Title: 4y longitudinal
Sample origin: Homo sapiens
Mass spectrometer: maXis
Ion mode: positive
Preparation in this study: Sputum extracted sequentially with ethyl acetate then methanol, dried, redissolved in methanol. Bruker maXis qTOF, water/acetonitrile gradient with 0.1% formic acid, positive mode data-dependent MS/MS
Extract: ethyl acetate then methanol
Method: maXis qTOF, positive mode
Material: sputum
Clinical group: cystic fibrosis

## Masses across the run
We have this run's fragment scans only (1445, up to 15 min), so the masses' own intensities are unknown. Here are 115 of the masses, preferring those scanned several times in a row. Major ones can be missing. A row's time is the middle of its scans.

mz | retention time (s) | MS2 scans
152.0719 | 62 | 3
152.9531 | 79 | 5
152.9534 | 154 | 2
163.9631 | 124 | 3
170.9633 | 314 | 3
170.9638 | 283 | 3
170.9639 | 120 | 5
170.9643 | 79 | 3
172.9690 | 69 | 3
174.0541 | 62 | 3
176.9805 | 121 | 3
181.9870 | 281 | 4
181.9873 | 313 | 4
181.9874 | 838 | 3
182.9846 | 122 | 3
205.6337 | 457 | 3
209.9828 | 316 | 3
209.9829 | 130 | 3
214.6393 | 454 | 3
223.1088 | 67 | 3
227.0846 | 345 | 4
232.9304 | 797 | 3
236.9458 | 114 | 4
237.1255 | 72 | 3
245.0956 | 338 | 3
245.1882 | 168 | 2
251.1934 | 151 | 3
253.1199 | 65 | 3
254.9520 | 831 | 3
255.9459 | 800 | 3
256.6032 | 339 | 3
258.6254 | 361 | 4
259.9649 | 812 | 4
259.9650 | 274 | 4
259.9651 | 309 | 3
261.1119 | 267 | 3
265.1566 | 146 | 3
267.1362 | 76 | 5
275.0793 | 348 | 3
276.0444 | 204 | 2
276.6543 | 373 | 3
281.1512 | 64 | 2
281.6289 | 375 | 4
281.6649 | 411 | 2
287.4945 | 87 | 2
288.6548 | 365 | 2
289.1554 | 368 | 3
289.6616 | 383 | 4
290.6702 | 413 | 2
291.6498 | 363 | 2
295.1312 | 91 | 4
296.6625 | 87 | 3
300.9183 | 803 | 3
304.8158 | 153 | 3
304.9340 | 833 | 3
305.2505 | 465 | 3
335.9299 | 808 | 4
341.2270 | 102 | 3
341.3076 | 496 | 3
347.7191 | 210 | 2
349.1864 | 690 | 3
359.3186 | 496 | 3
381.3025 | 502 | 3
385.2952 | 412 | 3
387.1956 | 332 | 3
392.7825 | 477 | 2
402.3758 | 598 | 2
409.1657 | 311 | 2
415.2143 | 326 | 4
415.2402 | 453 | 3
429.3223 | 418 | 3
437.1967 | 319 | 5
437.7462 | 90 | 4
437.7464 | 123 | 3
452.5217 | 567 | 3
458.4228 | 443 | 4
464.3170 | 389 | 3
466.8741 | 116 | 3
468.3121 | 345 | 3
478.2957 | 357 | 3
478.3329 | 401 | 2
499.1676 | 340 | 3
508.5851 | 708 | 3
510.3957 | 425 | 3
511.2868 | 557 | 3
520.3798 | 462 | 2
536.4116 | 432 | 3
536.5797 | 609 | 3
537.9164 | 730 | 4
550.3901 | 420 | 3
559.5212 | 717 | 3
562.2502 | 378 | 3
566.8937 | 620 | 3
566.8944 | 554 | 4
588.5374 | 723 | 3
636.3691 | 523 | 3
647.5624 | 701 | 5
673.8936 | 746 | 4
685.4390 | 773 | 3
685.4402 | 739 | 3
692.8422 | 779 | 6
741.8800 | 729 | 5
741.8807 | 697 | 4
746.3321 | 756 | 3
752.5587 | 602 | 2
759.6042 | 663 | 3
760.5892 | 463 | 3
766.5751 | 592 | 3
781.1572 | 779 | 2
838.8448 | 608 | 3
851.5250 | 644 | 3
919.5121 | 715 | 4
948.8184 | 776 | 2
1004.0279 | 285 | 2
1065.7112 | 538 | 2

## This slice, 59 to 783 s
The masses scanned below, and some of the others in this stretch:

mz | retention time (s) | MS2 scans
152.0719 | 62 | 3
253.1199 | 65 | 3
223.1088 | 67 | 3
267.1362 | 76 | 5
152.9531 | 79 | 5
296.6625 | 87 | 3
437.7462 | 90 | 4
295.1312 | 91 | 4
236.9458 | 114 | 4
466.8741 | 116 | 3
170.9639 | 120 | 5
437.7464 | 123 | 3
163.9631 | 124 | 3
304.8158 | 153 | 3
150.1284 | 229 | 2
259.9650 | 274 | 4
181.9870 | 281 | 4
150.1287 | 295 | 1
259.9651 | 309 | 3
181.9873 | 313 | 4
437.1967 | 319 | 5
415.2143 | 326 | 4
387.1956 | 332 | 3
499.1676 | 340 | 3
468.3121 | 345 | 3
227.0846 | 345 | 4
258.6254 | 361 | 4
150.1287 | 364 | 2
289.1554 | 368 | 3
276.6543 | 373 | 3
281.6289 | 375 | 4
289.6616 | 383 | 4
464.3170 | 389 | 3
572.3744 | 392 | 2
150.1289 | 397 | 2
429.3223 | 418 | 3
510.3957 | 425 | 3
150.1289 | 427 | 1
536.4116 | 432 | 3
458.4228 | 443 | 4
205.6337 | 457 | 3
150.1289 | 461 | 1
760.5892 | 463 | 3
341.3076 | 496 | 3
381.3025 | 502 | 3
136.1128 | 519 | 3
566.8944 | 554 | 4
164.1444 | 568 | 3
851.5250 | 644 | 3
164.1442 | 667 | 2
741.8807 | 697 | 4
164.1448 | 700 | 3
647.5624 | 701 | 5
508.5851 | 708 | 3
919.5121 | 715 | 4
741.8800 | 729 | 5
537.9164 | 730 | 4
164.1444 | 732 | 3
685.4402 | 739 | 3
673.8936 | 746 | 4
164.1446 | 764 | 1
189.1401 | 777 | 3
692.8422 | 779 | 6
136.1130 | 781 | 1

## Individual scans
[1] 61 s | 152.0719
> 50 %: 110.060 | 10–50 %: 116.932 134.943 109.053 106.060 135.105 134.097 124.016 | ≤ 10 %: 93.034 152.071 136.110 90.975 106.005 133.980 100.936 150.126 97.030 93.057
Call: The ion is C8H10NO2+. Confidence 0.92.
Ranked candidates for C8H9NO2 [M+H]+:
  0.23 Acetaminophen, CC(=O)Nc1ccc(O)cc1
  0.03 3-Acetamidophenol, CC(=O)Nc1cccc(O)c1
  0.74 other

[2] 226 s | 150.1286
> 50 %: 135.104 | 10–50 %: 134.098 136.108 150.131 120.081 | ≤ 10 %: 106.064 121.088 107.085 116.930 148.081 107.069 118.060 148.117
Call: The ion is C10H16N+. Confidence 1.00.

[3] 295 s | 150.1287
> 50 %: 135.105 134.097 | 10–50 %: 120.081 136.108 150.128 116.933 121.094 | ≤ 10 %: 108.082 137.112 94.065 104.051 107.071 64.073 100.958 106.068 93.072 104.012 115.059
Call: The ion is C10H16N+. Confidence 1.00. Class: Pyridines and derivatives.

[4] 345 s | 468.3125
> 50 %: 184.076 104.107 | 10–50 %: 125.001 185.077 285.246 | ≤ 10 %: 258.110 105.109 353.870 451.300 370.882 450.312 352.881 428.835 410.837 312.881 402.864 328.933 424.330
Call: The ion is C22H47NO7P+. Confidence 0.90. Class: Glycerophospholipids.

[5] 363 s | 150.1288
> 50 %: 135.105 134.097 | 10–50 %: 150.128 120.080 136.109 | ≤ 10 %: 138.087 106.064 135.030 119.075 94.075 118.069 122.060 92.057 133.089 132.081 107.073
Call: The ion is C10H16N+. Confidence 1.00. Class: Pyridines and derivatives.

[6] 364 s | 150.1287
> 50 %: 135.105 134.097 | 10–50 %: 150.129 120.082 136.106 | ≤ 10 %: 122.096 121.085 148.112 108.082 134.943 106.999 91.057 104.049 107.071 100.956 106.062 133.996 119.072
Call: The ion is C10H16N+. Confidence 1.00. Class: Pyridines and derivatives.

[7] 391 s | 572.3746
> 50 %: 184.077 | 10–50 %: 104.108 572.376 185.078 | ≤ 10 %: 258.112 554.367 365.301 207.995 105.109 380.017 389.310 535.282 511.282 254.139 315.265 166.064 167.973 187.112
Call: [M+H]+ of LPC 22:4, C30H54NO7P. Confidence 0.92.

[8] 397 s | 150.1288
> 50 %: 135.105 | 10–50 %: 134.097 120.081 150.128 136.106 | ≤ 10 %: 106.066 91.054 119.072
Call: The ion is C10H16N+. Confidence 1.00. Class: Pyridines and derivatives.

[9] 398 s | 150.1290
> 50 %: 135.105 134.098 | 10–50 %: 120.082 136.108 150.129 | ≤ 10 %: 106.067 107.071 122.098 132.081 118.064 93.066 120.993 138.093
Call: The ion is C10H16N+. Confidence 1.00. Class: Pyridines and derivatives.

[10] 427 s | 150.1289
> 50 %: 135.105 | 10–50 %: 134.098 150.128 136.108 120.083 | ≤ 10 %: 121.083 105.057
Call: The ion is C10H16N+. Confidence 1.00. Class: Pyridines and derivatives.

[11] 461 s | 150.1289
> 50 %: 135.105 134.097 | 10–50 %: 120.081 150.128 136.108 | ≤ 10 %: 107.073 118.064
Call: The ion is C10H16N+. Confidence 1.00. Class: Pyridines and derivatives.

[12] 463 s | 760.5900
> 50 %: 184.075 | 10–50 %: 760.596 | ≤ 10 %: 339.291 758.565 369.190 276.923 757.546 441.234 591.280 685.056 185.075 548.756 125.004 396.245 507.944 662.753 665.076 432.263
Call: [M+H]+ of PC 34:1, C42H82NO8P. Confidence 1.00.

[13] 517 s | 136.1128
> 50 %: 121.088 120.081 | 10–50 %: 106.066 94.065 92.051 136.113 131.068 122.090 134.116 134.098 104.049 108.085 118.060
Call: The ion is C9H14N+. Confidence 1.00. Class: Pyridines and derivatives.

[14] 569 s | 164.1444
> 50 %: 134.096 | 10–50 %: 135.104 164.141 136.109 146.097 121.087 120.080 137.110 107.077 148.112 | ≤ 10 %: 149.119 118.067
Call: Ion C11H18N+, likely [M+H]+ of C11H17N; structure open. Confidence 0.97.

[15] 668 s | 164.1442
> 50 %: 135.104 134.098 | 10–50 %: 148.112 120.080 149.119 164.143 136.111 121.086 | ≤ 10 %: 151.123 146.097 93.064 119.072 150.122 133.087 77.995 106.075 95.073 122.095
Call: Ion C11H18N+, likely [M+H]+ of C11H17N; structure open. Confidence 0.96.

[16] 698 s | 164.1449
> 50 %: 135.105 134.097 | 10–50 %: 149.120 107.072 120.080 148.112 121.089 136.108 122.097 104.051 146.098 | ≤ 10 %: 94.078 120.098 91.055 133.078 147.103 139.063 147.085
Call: Ion C11H18N+, likely [M+H]+ of C11H17N; structure open. Confidence 0.94.

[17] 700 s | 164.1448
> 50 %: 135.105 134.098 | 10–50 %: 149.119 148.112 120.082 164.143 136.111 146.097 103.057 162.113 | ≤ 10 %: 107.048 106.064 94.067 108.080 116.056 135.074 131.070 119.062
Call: Ion C11H18N+, likely [M+H]+ of C11H17N; structure open. Confidence 0.96. Class: Pyridines and derivatives.

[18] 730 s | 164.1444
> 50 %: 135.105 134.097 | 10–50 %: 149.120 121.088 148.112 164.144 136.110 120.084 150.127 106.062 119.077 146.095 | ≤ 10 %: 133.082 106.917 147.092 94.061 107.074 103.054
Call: Ion C11H18N+, likely [M+H]+ of C11H17N; structure open. Confidence 0.98. Class: Pyridines and derivatives.

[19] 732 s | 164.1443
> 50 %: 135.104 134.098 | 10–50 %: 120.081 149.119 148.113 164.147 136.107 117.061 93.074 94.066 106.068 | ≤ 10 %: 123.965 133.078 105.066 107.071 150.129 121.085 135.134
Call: Ion C11H18N+, likely [M+H]+ of C11H17N; structure open. Confidence 0.96. Class: Pyridines and derivatives.

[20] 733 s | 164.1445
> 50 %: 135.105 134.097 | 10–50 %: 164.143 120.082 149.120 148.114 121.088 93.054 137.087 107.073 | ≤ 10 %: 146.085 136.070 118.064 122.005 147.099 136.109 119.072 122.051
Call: Ion C11H18N+, likely [M+H]+ of C11H17N; structure open. Confidence 0.97. Class: Pyridines and derivatives.

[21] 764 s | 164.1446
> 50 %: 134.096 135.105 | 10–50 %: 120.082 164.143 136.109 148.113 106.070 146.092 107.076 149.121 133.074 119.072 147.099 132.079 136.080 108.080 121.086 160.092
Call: Ion C11H18N+, likely [M+H]+ of C11H17N; structure open. Confidence 0.93.

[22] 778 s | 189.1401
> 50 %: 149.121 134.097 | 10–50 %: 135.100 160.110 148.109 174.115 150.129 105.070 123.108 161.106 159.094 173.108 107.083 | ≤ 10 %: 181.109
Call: The ion is C12H17N2+. Confidence 0.99.

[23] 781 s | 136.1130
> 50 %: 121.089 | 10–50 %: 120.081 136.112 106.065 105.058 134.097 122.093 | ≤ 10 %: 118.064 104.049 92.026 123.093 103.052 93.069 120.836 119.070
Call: The ion is C9H14N+. Confidence 1.00.

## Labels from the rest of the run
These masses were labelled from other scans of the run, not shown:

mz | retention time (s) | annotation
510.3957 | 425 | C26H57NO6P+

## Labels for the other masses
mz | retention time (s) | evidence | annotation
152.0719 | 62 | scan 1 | C8H10NO2+
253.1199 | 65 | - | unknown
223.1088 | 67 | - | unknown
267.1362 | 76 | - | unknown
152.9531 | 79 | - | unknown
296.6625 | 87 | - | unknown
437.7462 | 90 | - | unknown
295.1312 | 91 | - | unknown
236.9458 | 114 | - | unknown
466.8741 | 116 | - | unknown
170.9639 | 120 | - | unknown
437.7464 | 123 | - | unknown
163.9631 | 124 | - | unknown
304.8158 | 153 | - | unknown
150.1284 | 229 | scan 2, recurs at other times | C10H16N+ (perhaps background, or a peak's tail)
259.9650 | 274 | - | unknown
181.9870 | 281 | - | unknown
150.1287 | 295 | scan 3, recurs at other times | C10H16N+ (perhaps background, or a peak's tail)
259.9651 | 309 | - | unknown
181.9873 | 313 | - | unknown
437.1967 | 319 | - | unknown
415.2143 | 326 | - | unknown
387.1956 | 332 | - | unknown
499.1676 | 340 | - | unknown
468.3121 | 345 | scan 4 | C22H47NO7P+
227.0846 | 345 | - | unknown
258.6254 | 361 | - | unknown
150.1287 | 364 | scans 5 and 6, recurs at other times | C10H16N+ (perhaps background, or a peak's tail)
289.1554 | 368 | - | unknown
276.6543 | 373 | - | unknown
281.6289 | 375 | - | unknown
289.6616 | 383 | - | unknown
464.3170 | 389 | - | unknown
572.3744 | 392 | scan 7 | LPC 22:4, C30H54NO7P [M+H]+
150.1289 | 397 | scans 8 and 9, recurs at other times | C10H16N+ (perhaps background, or a peak's tail)
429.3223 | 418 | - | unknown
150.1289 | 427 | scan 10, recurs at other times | C10H16N+ (perhaps background, or a peak's tail)
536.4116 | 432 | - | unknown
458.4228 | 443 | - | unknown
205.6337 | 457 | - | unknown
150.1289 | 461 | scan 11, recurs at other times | C10H16N+ (perhaps background, or a peak's tail)
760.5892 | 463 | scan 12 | PC 34:1, C42H82NO8P [M+H]+
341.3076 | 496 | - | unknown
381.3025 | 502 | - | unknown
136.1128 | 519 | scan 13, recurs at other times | C9H14N+ (perhaps background, or a peak's tail)
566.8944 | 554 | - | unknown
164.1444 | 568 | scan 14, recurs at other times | probably C11H17N [M+H]+ (perhaps background, or a peak's tail)
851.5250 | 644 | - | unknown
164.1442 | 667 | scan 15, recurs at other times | probably C11H17N [M+H]+ (perhaps background, or a peak's tail)
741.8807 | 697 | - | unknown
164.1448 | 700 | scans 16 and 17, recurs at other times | probably C11H17N [M+H]+ (perhaps background, or a peak's tail)
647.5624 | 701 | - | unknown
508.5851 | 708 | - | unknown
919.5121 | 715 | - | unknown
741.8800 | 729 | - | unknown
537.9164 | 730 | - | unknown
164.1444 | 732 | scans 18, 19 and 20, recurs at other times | probably C11H17N [M+H]+ (perhaps background, or a peak's tail)
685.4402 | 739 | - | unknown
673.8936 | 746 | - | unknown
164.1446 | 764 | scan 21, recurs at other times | probably C11H17N [M+H]+ (perhaps background, or a peak's tail)
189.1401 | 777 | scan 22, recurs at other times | C12H17N2+ (perhaps background, or a peak's tail)
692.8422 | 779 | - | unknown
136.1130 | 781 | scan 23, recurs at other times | C9H14N+ (perhaps background, or a peak's tail)